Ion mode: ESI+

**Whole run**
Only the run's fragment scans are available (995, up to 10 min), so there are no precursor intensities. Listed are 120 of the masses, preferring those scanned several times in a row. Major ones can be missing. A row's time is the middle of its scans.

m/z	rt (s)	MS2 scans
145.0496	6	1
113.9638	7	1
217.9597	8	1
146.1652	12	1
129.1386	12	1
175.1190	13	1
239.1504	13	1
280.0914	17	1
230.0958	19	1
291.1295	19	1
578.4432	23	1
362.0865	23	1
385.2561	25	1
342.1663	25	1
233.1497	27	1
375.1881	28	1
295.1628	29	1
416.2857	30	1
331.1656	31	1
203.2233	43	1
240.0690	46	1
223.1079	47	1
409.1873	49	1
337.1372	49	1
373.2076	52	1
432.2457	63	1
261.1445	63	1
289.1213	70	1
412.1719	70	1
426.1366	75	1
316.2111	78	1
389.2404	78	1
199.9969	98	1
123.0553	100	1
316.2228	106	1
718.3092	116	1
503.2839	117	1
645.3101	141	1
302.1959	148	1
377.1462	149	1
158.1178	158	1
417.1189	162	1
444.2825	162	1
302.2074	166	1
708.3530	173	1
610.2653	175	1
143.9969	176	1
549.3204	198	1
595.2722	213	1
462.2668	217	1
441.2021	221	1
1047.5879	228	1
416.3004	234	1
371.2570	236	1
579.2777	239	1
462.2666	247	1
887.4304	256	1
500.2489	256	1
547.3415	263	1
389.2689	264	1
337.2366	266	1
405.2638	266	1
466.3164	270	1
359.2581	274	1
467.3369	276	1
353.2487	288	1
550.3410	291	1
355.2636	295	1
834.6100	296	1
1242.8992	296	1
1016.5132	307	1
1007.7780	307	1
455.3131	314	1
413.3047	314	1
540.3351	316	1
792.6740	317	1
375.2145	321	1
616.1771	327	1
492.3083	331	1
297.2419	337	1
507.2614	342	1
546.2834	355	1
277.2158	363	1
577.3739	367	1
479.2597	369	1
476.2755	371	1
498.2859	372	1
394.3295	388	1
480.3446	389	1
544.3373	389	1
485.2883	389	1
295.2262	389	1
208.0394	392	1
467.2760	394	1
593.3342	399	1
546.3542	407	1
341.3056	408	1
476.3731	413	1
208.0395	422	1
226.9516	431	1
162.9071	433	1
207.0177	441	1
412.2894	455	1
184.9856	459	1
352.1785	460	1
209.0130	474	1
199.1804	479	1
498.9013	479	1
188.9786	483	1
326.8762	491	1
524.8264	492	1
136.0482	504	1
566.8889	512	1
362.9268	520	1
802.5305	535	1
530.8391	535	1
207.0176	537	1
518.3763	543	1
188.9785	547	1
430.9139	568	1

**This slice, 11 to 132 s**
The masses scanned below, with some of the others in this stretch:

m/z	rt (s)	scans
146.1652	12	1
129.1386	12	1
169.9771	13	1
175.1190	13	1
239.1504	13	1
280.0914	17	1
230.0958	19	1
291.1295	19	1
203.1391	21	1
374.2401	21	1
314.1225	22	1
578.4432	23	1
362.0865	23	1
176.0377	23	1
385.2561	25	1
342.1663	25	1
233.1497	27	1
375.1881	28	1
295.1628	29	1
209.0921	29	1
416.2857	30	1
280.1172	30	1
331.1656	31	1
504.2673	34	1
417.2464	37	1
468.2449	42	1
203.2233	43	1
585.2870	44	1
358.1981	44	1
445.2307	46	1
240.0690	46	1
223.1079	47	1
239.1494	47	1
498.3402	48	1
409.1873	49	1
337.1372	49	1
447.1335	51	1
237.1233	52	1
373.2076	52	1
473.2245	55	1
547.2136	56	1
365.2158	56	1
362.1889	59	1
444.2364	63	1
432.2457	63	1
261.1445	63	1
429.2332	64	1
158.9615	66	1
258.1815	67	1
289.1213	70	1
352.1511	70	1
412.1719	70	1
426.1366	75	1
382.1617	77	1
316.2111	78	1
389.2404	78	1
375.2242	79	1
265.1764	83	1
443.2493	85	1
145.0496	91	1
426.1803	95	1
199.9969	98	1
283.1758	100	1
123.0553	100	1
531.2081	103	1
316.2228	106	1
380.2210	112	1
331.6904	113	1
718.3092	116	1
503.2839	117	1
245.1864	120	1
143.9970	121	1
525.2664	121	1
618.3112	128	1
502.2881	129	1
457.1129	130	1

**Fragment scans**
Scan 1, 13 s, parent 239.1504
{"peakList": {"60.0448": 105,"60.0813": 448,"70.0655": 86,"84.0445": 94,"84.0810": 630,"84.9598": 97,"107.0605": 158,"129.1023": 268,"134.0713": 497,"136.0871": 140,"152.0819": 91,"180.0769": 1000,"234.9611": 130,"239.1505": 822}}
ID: Composition C11H19N4O2+; not identified further. (p = 0.98).
Annotated peaks:
  60.0448: C2H6NO+
  60.0813: C3H10N+
  70.0655: C4H8N+
  84.0445: C4H6NO+
  84.0810: C5H10N+
  107.0605: C6H7N2+
  129.1023: C6H13N2O+
  134.0713: C7H8N3+
  136.0871: C7H10N3+
  152.0819: C7H10N3O+
  180.0769: C8H10N3O2+
  239.1505: precursor

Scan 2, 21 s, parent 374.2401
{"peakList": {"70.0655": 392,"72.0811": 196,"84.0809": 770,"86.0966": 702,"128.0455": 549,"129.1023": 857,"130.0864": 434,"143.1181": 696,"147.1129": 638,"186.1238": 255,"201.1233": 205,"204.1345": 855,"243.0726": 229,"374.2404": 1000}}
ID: Likely formula C16H31N5O5 ([M+H]+, ion C16H32N5O5+). (p = 0.96). Likely class: Polypeptides.
Ranked candidates for C16H31N5O5 [M+H]+:
  CC(C)CC(NC(=O)CN)C(=O)NCC(=O)NC(CCCCN)C(=O)O (in silico) 0.19
  something else 0.81
Annotated peaks:
  70.0655: C4H8N+
  72.0811: C4H10N+
  84.0809: C5H10N+
  86.0966: C5H12N+
  128.0455: C4H6N3O2+
  129.1023: C6H13N2O+
  130.0864: C6H12NO2+
  143.1181: C7H15N2O+
  147.1129: C6H15N2O2+
  186.1238: C8H16N3O2+
  201.1233: C9H17N2O3+
  204.1345: C8H18N3O3+
  374.2404: precursor

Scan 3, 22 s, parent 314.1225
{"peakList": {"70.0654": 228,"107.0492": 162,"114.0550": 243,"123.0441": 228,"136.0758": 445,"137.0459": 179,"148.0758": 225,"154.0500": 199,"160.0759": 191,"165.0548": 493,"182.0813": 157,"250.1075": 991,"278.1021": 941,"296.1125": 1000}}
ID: Likely formula C14H19NO7 ([M+H]+, ion C14H20NO7+). (p = 0.99). Likely class: Carboxylic acids and derivatives.
Ranked candidates for C14H19NO7 [M+H]+:
  O=C(O)C(Cc1ccc(O)cc1)NCC1(O)OCC(O)C1O (in silico) 0.13
  O=C(O)C(Cc1ccc(O)cc1)NCC(=O)C(O)C(O)CO (in silico) 0.06
  something else 0.81
Annotated peaks:
  70.0654: C4H8N+
  107.0492: C7H7O+
  114.0550: C5H8NO2+
  123.0441: C7H7O2+
  136.0758: C8H10NO+
  148.0758: C9H10NO+
  154.0500: C7H8NO3+
  160.0759: C10H10NO+
  165.0548: C9H9O3+
  182.0813: C9H12NO3+
  250.1075: C13H16NO4+
  278.1021: C14H16NO5+
  296.1125: C14H18NO6+

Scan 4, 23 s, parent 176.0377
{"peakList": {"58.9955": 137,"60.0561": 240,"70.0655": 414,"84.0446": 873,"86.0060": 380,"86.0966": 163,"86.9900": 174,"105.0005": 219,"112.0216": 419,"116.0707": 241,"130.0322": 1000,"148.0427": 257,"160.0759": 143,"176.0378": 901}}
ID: Composition C6H10NO3S+; not identified further. (p = 0.99). Likely class: Carboxylic acids and derivatives.
Ranked candidates:
  2-acetyl-1,3-thiazolidine-4-carboxylic acid, CC(=O)C1NC(C(=O)O)CS1 as [M+H]+ 0.13
  Lactoylcysteine, CC(O)C(=O)NC(CS)C(=O)O as [M+H-H2O]+ 0.03
  something else 0.84
Annotated peaks:
  58.9955: C2H3S+
  70.0655: C4H8N+
  84.0446: C4H6NO+
  86.0060: C3H4NS+
  86.9900: C3H3OS+
  105.0005: C3H5O2S+
  112.0216: C5H6NS+
  116.0707: C5H10NO2+
  130.0322: C5H8NOS+
  148.0427: C5H10NO2S+
  176.0378: precursor

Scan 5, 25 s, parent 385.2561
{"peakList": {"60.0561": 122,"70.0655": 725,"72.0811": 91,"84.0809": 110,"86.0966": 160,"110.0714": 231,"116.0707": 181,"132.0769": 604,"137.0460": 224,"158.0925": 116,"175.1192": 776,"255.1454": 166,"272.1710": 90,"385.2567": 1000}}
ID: Likely formula C17H32N6O4 ([M+H]+, ion C17H33N6O4+). (p = 0.99). Likely class: Polypeptides.
Ranked candidates for C17H32N6O4 [M+H]+:
  leucylprolylarginine, CC(C)CC(N)C(=O)N1CCCC1C(=O)NC(CCCN=C(N)N)C(=O)O 0.46
  Ile-Pro-Arg, CCC(C)C(N)C(=O)N1CCCC1C(=O)NC(CCCN=C(N)N)C(=O)O 0.10
  something else 0.44
Annotated peaks:
  70.0655: C4H8N+
  72.0811: C4H10N+
  84.0809: C5H10N+
  86.0966: C5H12N+
  110.0714: C5H8N3+
  116.0707: C5H10NO2+
  132.0769: C4H10N3O2+
  137.0460: C5H5N4O+
  158.0925: C6H12N3O2+
  175.1192: C6H15N4O2+
  255.1454: C11H19N4O3+
  272.1710: C11H22N5O3+
  385.2567: precursor

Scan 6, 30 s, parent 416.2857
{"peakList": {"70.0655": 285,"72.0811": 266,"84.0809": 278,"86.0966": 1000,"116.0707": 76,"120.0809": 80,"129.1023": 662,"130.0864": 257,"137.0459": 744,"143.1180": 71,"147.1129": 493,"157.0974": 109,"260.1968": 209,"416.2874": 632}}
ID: Likely formula C19H37N5O5 ([M+H]+, ion C19H38N5O5+). (p = 0.96). Likely class: Polypeptides.
Annotated peaks:
  70.0655: C4H8N+
  72.0811: C4H10N+
  84.0809: C5H10N+
  86.0966: C5H12N+
  116.0707: C5H10NO2+
  120.0809: C8H10N+
  129.1023: C6H13N2O+
  130.0864: C6H12NO2+
  137.0459: C5H5N4O+
  143.1180: C7H15N2O+
  147.1129: C6H15N2O2+
  157.0974: C7H13N2O2+
  260.1968: C12H26N3O3+
  416.2874: precursor

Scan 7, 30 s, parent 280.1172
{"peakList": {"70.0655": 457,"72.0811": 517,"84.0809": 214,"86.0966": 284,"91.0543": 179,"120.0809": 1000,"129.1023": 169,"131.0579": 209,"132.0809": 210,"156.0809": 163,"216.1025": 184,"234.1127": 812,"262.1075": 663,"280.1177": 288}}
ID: Composition C14H18NO5+; not identified further. (p = 0.99). Likely class: Carboxylic acids and derivatives.
Annotated peaks:
  70.0655: C4H8N+
  72.0811: C4H10N+
  84.0809: C5H10N+
  86.0966: C5H12N+
  91.0543: C7H7+
  120.0809: C8H10N+
  132.0809: C9H10N+
  156.0809: C11H10N+
  216.1025: C13H14NO2+
  234.1127: C13H16NO3+
  262.1075: C14H16NO4+
  280.1177: precursor

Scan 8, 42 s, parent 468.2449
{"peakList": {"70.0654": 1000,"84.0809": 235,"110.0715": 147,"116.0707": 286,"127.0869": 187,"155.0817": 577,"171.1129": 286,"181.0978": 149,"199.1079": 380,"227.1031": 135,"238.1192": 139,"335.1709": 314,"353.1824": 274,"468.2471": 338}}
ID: Likely formula C21H33N5O7 ([M+H]+, ion C21H34N5O7+). (p = 0.96). Likely class: Polypeptides.
Ranked candidates for C21H33N5O7 [M+H]+:
  CC(O)C(NC(=O)C1CCCN1C(=O)CNC(=O)C1CCCN1)C(=O)N1CCCC1C(=O)O (in silico) 0.19
  something else 0.81
Annotated peaks:
  70.0654: C4H8N+
  84.0809: C5H10N+
  110.0715: C5H8N3+
  116.0707: C5H10NO2+
  127.0869: C6H11N2O+
  155.0817: C7H11N2O2+
  171.1129: C8H15N2O2+
  181.0978: C9H13N2O2+
  199.1079: C9H15N2O3+
  227.1031: C10H15N2O4+
  238.1192: C11H16N3O3+
  335.1709: C16H23N4O4+
  353.1824: C16H25N4O5+
  468.2471: precursor

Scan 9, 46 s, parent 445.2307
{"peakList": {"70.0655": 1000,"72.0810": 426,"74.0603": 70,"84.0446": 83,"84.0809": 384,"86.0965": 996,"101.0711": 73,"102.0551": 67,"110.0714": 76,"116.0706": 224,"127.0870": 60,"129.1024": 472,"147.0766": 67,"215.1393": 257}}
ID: Best ion formula, uncertain: C19H33N4O8+. This ion alone may not settle the call. (p = 0.61).
Annotated peaks:
  70.0655: C4H8N+
  72.0810: C4H10N+
  74.0603: C3H8NO+
  84.0446: C4H6NO+
  84.0809: C5H10N+
  86.0965: C5H12N+
  101.0711: C4H9N2O+
  102.0551: C4H8NO2+
  110.0714: C5H8N3+
  116.0706: C5H10NO2+
  127.0870: C6H11N2O+
  129.1024: C6H13N2O+
  147.0766: C5H11N2O3+
  215.1393: C10H19N2O3+

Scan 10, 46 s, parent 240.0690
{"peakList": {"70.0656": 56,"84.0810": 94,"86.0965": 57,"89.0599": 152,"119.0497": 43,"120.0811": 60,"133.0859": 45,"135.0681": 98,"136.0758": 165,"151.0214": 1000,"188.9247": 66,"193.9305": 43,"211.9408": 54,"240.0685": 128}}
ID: Likely formula C11H13NO3S ([M+H]+, ion C11H14NO3S+). (p = 0.78). Likely class: Carboxylic acids and derivatives.
Ranked candidates for C11H13NO3S [M+H]+:
  O=C(O)C1CSC(Cc2ccc(O)cc2)N1 (in silico) 0.17
  something else 0.83
Annotated peaks:
  70.0656: C4H8N+
  84.0810: C5H10N+
  119.0497: C8H7O+
  120.0811: C8H10N+
  136.0758: C8H10NO+
  151.0214: C8H7OS+
  240.0685: precursor

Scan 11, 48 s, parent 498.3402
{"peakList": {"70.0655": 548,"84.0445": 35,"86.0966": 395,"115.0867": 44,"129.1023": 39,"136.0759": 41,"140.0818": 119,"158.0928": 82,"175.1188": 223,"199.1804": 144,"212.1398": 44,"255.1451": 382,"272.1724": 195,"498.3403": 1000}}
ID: Likely formula C23H43N7O5 ([M+H]+, ion C23H44N7O5+). (p = 0.98). Likely class: Polypeptides.
Ranked candidates for C23H43N7O5 [M+H]+:
  CCC(C)C(N)C(=O)NC(C(=O)N1CCCC1C(=O)NC(CCCNC(=N)N)C(=O)O)C(C)CC (in silico) 0.06
  CCC(C)C(NC(=O)C(N)CC(C)C)C(=O)N1CCCC1C(=O)NC(CCCNC(=N)N)C(=O)O (in silico) 0.04
  CCC(C)C(N)C(=O)NC(CC(C)C)C(=O)N1CCCC1C(=O)NC(CCCNC(=N)N)C(=O)O (in silico) 0.04
  something else 0.86
Annotated peaks:
  70.0655: C4H8N+
  84.0445: C4H6NO+
  86.0966: C5H12N+
  115.0867: C5H11N2O+
  129.1023: C6H13N2O+
  136.0759: C8H10NO+
  140.0818: C6H10N3O+
  158.0928: C6H12N3O2+
  175.1188: C6H15N4O2+
  199.1804: C11H23N2O+
  212.1398: C10H18N3O2+
  255.1451: C11H19N4O3+
  272.1724: C11H22N5O3+
  498.3403: precursor

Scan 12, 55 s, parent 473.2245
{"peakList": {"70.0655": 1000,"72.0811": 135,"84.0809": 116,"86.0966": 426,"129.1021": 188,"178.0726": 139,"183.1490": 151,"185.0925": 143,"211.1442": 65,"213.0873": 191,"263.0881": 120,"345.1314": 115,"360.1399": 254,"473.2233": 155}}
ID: Likely formula C20H32N4O9 ([M+H]+, ion C20H33N4O9+). (p = 0.98). Likely class: Polypeptides.
Ranked candidates for C20H32N4O9 [M+H]+:
  CCC(C)C(N)C(=O)N1CCCC1C(=O)NC(CC(=O)O)C(=O)NC(CCC(=O)O)C(=O)O (in silico) 0.09
  CC(C)CC(N)C(=O)N1CCCC1C(=O)NC(CC(=O)O)C(=O)NC(CCC(=O)O)C(=O)O (in silico) 0.08
  something else 0.83
Annotated peaks:
  70.0655: C4H8N+
  72.0811: C4H10N+
  84.0809: C5H10N+
  86.0966: C5H12N+
  129.1021: C6H13N2O+
  183.1490: C10H19N2O+
  185.0925: C8H13N2O3+
  211.1442: C11H19N2O2+
  213.0873: C9H13N2O4+
  263.0881: C9H15N2O7+
  345.1314: C17H19N3O5+•
  360.1399: C14H22N3O8+
  473.2233: precursor

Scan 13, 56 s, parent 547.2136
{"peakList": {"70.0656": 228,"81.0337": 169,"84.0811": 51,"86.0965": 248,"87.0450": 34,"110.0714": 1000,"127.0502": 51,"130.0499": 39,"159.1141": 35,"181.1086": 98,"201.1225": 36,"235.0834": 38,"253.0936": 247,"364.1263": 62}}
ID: Likely formula C24H30N6O9 ([M+H]+, ion C24H31N6O9+). (p = 0.95).
Ranked candidates for C24H30N6O9 [M+H]+:
  NC(Cc1cnc[nH]1)C(=O)NC(CC(=O)O)C(=O)NC(CCC(=O)O)C(=O)NC(Cc1ccccc1)C(=O)O (in silico) 0.20
  something else 0.80
Annotated peaks:
  70.0656: C4H8N+
  81.0337: C5H5O+
  84.0811: C5H10N+
  86.0965: C5H12N+
  110.0714: C5H8N3+
  127.0502: C5H7N2O2+
  181.1086: C8H13N4O+
  253.0936: C10H13N4O4+
  364.1263: C15H18N5O6+

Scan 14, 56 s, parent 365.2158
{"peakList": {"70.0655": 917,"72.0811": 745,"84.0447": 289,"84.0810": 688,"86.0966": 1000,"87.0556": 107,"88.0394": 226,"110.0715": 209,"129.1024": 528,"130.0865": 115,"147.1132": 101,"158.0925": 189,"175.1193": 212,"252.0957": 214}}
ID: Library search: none. Formula: undetermined. Small ions: 158.0925 C6H12N3O2+, 147.1132 C6H15N2O2+, 130.0865 C6H12NO2+, 129.1024 C6H13N2O+, 110.0715 C5H8N3+, 88.0394 C3H6NO2+, 87.0556 C3H7N2O+, 86.0966 C5H12N+, 84.0810 C5H10N+, 84.0447 C4H6NO+, 72.0811 C4H10N+, 70.0655 C4H8N+. Possible markers: 110.0715 (histidine immonium), 86.0966 (leucine or isoleucine immonium), 84.0810 (lysine or pipecolate immonium).

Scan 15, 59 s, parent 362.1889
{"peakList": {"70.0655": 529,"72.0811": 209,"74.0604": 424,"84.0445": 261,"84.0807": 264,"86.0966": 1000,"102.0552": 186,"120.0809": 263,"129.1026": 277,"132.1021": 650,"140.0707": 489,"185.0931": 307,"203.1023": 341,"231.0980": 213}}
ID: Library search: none. Formula: undetermined. Small ions: 140.0707 C7H10NO2+, 132.1021 C6H14NO2+, 129.1026 C6H13N2O+, 120.0809 C8H10N+, 102.0552 C4H8NO2+, 86.0966 C5H12N+, 84.0807 C5H10N+, 84.0445 C4H6NO+, 74.0604 C3H8NO+, 72.0811 C4H10N+, 70.0655 C4H8N+. Possible markers: 120.0809 (phenylalanine immonium), 86.0966 (leucine or isoleucine immonium), 84.0807 (lysine or pipecolate immonium).

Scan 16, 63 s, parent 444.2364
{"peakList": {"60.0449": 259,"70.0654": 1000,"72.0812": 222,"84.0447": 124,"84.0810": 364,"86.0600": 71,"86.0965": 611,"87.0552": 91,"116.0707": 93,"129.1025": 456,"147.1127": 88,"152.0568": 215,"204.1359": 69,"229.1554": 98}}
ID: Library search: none. Formula: undetermined. Small ions: 147.1127 C6H15N2O2+, 129.1025 C6H13N2O+, 116.0707 C5H10NO2+, 87.0552 C3H7N2O+, 86.0965 C5H12N+, 86.0600 C4H8NO+, 84.0810 C5H10N+, 84.0447 C4H6NO+, 72.0812 C4H10N+, 70.0654 C4H8N+, 60.0449 C2H6NO+. Possible markers: 86.0965 (leucine or isoleucine immonium), 84.0810 (lysine or pipecolate immonium), 70.0654 (proline immonium).

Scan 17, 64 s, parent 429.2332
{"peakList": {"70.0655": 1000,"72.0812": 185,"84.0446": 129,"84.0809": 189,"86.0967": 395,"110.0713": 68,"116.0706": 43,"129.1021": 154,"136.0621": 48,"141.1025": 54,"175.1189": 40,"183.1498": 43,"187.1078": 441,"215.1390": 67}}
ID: Likely formula C19H32N4O7 ([M+H]+, ion C19H33N4O7+). (p = 0.95).
Annotated peaks:
  70.0655: C4H8N+
  72.0812: C4H10N+
  84.0446: C4H6NO+
  84.0809: C5H10N+
  86.0967: C5H12N+
  110.0713: C5H8N3+
  116.0706: C5H10NO2+
  129.1021: C6H13N2O+
  141.1025: C7H13N2O+
  175.1189: C6H15N4O2+
  183.1498: C10H19N2O+
  187.1078: C8H15N2O3+
  215.1390: C10H19N2O3+

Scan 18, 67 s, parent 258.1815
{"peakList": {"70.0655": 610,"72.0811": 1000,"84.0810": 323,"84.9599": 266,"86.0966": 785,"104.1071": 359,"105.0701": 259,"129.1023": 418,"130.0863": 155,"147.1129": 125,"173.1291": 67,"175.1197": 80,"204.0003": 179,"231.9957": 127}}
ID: Composition C12H24N3O3+; not identified further. This ion alone may not settle the call. (p = 0.97).
Annotated peaks:
  70.0655: C4H8N+
  72.0811: C4H10N+
  84.0810: C5H10N+
  86.0966: C5H12N+
  104.1071: C5H14NO+
  105.0701: C8H9+
  129.1023: C6H13N2O+
  130.0863: C6H12NO2+
  147.1129: C6H15N2O2+
  173.1291: C8H17N2O2+

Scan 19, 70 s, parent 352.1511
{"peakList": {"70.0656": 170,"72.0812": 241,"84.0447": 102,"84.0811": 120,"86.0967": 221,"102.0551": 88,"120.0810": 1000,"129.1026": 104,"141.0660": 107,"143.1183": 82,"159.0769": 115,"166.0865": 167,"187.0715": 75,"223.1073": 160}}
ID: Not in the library, but it fragments like Glu-Val-Phe (CC(C)C(NC(=O)C(N)CCC(=O)O)C(=O)NC(Cc1ccccc1)C(=O)O) offset by -42.0470 = -C3H6. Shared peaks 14, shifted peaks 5. That gives C16H21N3O6 ([M+H]+). The link is tentative.
Annotated peaks:
  70.0656: C4H8N+
  72.0812: C4H10N+
  84.0447: C4H6NO+
  84.0811: C5H10N+
  86.0967: C5H12N+
  102.0551: C4H8NO2+
  120.0810: C8H10N+
  129.1026: C6H13N2O+
  141.0660: C6H9N2O2+
  143.1183: C7H15N2O+
  159.0769: C6H11N2O3+
  166.0865: C9H12NO2+
  187.0715: C7H11N2O4+
  223.1073: C11H15N2O3+

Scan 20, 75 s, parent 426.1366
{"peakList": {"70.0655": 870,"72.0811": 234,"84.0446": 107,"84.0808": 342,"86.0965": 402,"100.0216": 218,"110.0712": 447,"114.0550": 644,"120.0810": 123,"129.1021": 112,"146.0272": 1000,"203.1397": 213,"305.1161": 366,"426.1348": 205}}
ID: Likely formula C15H27N3O7S2 ([M+H]+, ion C15H28N3O7S2+). (p = 0.94). Likely class: Carboxylic acids and derivatives.
Ranked candidates for C15H27N3O7S2 [M+H]+:
  CC(C)CC(NC(=O)C(C)NC(CSSCC(N)C(=O)O)C(=O)O)C(=O)O (in silico) 0.11
  CCC(C)C(NC(=O)C(C)NC(CSSCC(N)C(=O)O)C(=O)O)C(=O)O (in silico) 0.03
  something else 0.86
Annotated peaks:
  70.0655: C4H8N+
  72.0811: C4H10N+
  84.0446: C4H6NO+
  84.0808: C5H10N+
  86.0965: C5H12N+
  100.0216: C4H6NS+
  110.0712: C5H8N3+
  114.0550: C5H8NO2+
  120.0810: C8H10N+
  129.1021: C6H13N2O+
  146.0272: C5H8NO2S+
  203.1397: C9H19N2O3+
  305.1161: C12H21N2O5S+
  426.1348: precursor

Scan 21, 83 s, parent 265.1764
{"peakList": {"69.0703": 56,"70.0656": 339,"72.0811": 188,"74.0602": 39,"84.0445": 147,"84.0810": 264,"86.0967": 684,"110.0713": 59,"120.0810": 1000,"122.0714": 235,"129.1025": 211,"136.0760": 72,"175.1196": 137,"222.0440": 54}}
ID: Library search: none. Formula: undetermined. Small ions: 129.1025 C6H13N2O+, 122.0714 C6H8N3+, 110.0713 C5H8N3+, 86.0967 C5H12N+, 84.0810 C5H10N+, 72.0811 C4H10N+, 70.0656 C4H8N+, 69.0703 C5H9+. Possible markers: 86.0967 (leucine or isoleucine immonium), 84.0810 (lysine or pipecolate immonium), 70.0656 (proline immonium).

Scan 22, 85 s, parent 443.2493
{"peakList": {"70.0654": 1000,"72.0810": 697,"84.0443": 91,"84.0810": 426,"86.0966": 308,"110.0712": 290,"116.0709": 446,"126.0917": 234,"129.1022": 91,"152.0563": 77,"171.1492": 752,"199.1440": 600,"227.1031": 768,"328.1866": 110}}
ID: Likely formula C20H34N4O7 ([M+H]+, ion C20H35N4O7+). (p = 0.98). Likely class: Carboxylic acids and derivatives.
Ranked candidates for C20H34N4O7 [M+H]+:
  CC(C)C(N)C(=O)NC(C(=O)NC(CCC(=O)O)C(=O)N1CCCC1C(=O)O)C(C)C (in silico) 0.18
  something else 0.82
Annotated peaks:
  70.0654: C4H8N+
  72.0810: C4H10N+
  84.0443: C4H6NO+
  84.0810: C5H10N+
  86.0966: C5H12N+
  110.0712: C5H8N3+
  116.0709: C5H10NO2+
  126.0917: C7H12NO+
  129.1022: C6H13N2O+
  152.0563: C4H10NO5+
  171.1492: C9H19N2O+
  199.1440: C10H19N2O2+
  227.1031: C10H15N2O4+
  328.1866: C15H26N3O5+

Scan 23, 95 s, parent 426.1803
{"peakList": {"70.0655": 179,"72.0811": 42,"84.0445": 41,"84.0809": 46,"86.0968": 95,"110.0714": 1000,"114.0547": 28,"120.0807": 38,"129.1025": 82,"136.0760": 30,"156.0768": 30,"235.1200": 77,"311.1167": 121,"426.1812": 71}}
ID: Likely formula C18H27N5O5S ([M+H]+, ion C18H28N5O5S+). (p = 0.94). Likely class: Carboxylic acids and derivatives.
Ranked candidates for C18H27N5O5S [M+H]+:
  CSCCC(NC(C)=O)C(=O)NC(Cc1cnc[nH]1)C(=O)N1CCCC1C(=O)O (in silico) 0.22
  something else 0.78
Annotated peaks:
  70.0655: C4H8N+
  72.0811: C4H10N+
  84.0445: C4H6NO+
  84.0809: C5H10N+
  86.0968: C5H12N+
  110.0714: C5H8N3+
  129.1025: C6H13N2O+
  235.1200: C11H15N4O2+
  311.1167: C13H19N4O3S+
  426.1812: precursor

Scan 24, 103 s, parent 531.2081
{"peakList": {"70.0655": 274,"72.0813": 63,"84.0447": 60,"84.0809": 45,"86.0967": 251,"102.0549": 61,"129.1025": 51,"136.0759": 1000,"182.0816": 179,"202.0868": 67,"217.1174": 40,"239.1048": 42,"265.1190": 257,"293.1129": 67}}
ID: Likely formula C25H30N4O9 ([M+H]+, ion C25H31N4O9+). (p = 0.96). Likely class: Polypeptides.
Ranked candidates for C25H30N4O9 [M+H]+:
  NC(Cc1ccc(O)cc1)C(=O)NC(CCC(=O)O)C(=O)NCC(=O)NC(Cc1ccc(O)cc1)C(=O)O (in silico) 0.22
  something else 0.78
Annotated peaks:
  70.0655: C4H8N+
  72.0813: C4H10N+
  84.0447: C4H6NO+
  84.0809: C5H10N+
  86.0967: C5H12N+
  102.0549: C4H8NO2+
  129.1025: C6H13N2O+
  136.0759: C8H10NO+
  182.0816: C9H12NO3+
  202.0868: C12H12NO2+
  265.1190: C13H17N2O4+
  293.1129: C14H17N2O5+

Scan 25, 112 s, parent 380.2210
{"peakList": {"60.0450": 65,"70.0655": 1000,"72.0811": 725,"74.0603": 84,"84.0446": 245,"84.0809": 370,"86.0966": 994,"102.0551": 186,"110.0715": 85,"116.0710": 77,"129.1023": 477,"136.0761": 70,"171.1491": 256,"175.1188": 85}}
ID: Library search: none. Ranked ion formulas (unconfirmed): C16H34N3O5S+, score 0.38. Small ions: 136.0761 C8H10NO+, 129.1023 C6H13N2O+, 116.0710 C5H10NO2+, 110.0715 C5H8N3+, 102.0551 C4H8NO2+, 86.0966 C5H12N+, 84.0809 C5H10N+, 84.0446 C4H6NO+, 74.0603 C3H8NO+, 72.0811 C4H10N+, 70.0655 C4H8N+, 60.0450 C2H6NO+. Possible markers: 86.0966 (leucine or isoleucine immonium), 84.0809 (lysine or pipecolate immonium), 84.0446 (glutamate or glutamine fragment).

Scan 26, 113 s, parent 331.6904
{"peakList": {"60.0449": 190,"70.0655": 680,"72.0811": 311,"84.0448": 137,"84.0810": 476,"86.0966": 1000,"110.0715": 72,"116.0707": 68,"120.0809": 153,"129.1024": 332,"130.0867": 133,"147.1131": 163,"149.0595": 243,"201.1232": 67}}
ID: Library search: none. Formula: undetermined. Small ions: 130.0867 C6H12NO2+, 129.1024 C6H13N2O+, 120.0809 C8H10N+, 116.0707 C5H10NO2+, 110.0715 C5H8N3+, 86.0966 C5H12N+, 84.0810 C5H10N+, 84.0448 C4H6NO+, 72.0811 C4H10N+, 70.0655 C4H8N+, 60.0449 C2H6NO+. Possible markers: 120.0809 (phenylalanine immonium), 86.0966 (leucine or isoleucine immonium), 84.0810 (lysine or pipecolate immonium).

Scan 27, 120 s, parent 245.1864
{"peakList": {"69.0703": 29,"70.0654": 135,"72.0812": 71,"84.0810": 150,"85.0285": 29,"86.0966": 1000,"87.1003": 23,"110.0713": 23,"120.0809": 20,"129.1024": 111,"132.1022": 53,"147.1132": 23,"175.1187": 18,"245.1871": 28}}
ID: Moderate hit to H-Leu-Ile-OH, CC(CC)C(NC(=O)C(N)CC(C)C)C(=O)O; C12H24N2O3 as [M+H]+. The formula is firmer than the structure. The isomer Leucylleucine (CC(C)CC(N)C(=O)NC(CC(C)C)C(=O)O) fits about as well. Compound class: Organic acids and derivatives > Carboxylic acids and derivatives.
Annotated peaks:
  69.0703: C5H9+
  70.0654: C4H8N+
  72.0812: C4H10N+
  84.0810: C5H10N+
  86.0966: C5H12N+
  120.0809: C8H10N+
  129.1024: C6H13N2O+
  132.1022: C6H14NO2+
  245.1871: precursor

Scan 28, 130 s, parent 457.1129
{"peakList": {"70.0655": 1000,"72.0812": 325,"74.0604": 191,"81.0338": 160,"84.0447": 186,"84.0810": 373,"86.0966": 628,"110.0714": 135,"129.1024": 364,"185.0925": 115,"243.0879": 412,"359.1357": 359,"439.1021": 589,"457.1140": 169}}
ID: Tentatively flavin mononucleotide, Cc1cc2nc3c(O)nc(=O)nc-3n(CC(O)C(O)C(O)COP(=O)(O)O)c2cc1C (C17H21N4O9P, [M+H]+). (p = 0.61). Likely class: Pteridines and derivatives.
Ranked candidates for C17H21N4O9P [M+H]+:
  flavin mononucleotide, Cc1cc2nc3c(O)nc(=O)nc-3n(CC(O)C(O)C(O)COP(=O)(O)O)c2cc1C 0.61
  Cc1cc2nc3c(=O)[nH]c(=O)nc-3n(CC(O)C(OP(=O)(O)O)C(O)CO)c2cc1C 0.14
  Cc1cc2nc3c(=O)[nH]c(=O)nc-3n(CC(O)C(O)C(CO)OP(=O)(O)O)c2cc1C 0.09
  Cc1ccc2c(nc3c(=O)[nH]c(=O)nc-3n2CC(O)C(O)C(O)COP(=O)(O)O)c1C 0.06
  Cc1cc2nc3c(=O)n(P(=O)(O)O)c(=O)nc-3n(CC(O)C(O)C(O)CO)c2cc1C 0.05
  something else 0.05
Annotated peaks:
  70.0655: C4H8N+
  72.0812: C4H10N+
  74.0604: C3H8NO+
  81.0338: C5H5O+
  84.0447: C4H6NO+
  84.0810: C5H10N+
  86.0966: C5H12N+
  110.0714: C5H8N3+
  129.1024: C6H13N2O+
  185.0925: C8H13N2O3+
  243.0879: C12H11N4O2+
  359.1357: C17H19N4O5+
  439.1021: C17H20N4O8P+
  457.1140: precursor

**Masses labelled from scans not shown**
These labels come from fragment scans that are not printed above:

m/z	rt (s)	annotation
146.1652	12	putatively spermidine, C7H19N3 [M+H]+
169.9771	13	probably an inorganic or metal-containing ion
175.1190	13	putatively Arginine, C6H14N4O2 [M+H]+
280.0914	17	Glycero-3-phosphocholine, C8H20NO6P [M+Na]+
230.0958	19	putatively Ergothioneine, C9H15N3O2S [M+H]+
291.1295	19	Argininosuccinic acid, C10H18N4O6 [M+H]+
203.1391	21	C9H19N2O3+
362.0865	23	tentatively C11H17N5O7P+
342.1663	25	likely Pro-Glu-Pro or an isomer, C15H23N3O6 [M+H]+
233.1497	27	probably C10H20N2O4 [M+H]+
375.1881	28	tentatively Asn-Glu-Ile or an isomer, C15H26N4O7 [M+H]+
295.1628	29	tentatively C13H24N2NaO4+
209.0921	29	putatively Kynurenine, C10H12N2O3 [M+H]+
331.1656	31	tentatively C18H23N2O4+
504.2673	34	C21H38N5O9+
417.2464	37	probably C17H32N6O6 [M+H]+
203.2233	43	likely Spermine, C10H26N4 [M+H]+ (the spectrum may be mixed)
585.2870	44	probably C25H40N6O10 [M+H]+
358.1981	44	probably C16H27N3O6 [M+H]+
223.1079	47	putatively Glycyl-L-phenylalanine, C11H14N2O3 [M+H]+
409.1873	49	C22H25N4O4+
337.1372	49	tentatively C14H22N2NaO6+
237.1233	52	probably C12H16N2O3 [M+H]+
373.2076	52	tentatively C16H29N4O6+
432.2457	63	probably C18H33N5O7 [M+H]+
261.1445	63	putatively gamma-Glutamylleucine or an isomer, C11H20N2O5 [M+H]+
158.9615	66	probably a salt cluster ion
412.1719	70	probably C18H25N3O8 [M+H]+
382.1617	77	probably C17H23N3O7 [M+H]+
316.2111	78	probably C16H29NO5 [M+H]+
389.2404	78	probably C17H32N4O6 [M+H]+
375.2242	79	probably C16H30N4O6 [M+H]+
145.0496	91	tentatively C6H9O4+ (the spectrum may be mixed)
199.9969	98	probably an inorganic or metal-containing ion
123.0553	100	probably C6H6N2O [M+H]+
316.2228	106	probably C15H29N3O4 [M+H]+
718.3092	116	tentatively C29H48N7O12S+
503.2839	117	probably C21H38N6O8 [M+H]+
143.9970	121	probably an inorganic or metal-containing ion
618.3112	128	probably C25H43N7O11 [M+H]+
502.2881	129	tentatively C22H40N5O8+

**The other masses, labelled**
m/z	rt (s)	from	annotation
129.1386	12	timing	probably [M+H-NH3]+ of the molecule that gives 146.1652 (putatively spermidine)
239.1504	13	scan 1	C11H19N4O2+
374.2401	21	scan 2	probably C16H31N5O5 [M+H]+
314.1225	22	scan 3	probably C14H19NO7 [M+H]+
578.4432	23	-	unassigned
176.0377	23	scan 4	C6H10NO3S+
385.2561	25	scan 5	probably C17H32N6O4 [M+H]+
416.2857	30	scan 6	probably C19H37N5O5 [M+H]+
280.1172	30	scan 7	C14H18NO5+
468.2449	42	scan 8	probably C21H33N5O7 [M+H]+
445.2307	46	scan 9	tentatively C19H33N4O8+
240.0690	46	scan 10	probably C11H13NO3S [M+H]+
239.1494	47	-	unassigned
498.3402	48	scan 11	probably C23H43N7O5 [M+H]+
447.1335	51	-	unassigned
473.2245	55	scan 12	probably C20H32N4O9 [M+H]+
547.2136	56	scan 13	probably C24H30N6O9 [M+H]+
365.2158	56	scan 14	unassigned
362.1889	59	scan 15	unassigned
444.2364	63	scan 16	unassigned
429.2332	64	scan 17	probably C19H32N4O7 [M+H]+
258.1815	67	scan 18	probably C12H24N3O3+
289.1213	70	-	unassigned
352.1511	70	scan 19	probably C16H21N3O6 [M+H]+
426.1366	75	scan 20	probably C15H27N3O7S2 [M+H]+
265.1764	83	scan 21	unassigned
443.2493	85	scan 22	probably C20H34N4O7 [M+H]+
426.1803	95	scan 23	probably C18H27N5O5S [M+H]+
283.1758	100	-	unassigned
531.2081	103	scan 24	probably C25H30N4O9 [M+H]+
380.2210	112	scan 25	unassigned
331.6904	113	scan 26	unassigned
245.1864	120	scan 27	tentatively H-Leu-Ile-OH or an isomer, C12H24N2O3 [M+H]+
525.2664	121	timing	probably [M+Na]+ of the molecule that gives 503.2839 (C21H38N6O8)
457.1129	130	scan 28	tentatively flavin mononucleotide, C17H21N4O9P [M+H]+

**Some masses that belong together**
- At 12 s, 2 masses probably come from one molecule, putatively spermidine (C7H19N3): 146.1652 [M+H]+ and 129.1386 [M+H-NH3]+.
- At 117 s, 2 masses probably come from one molecule, C21H38N6O8: 503.2839 [M+H]+ and 525.2664 [M+Na]+.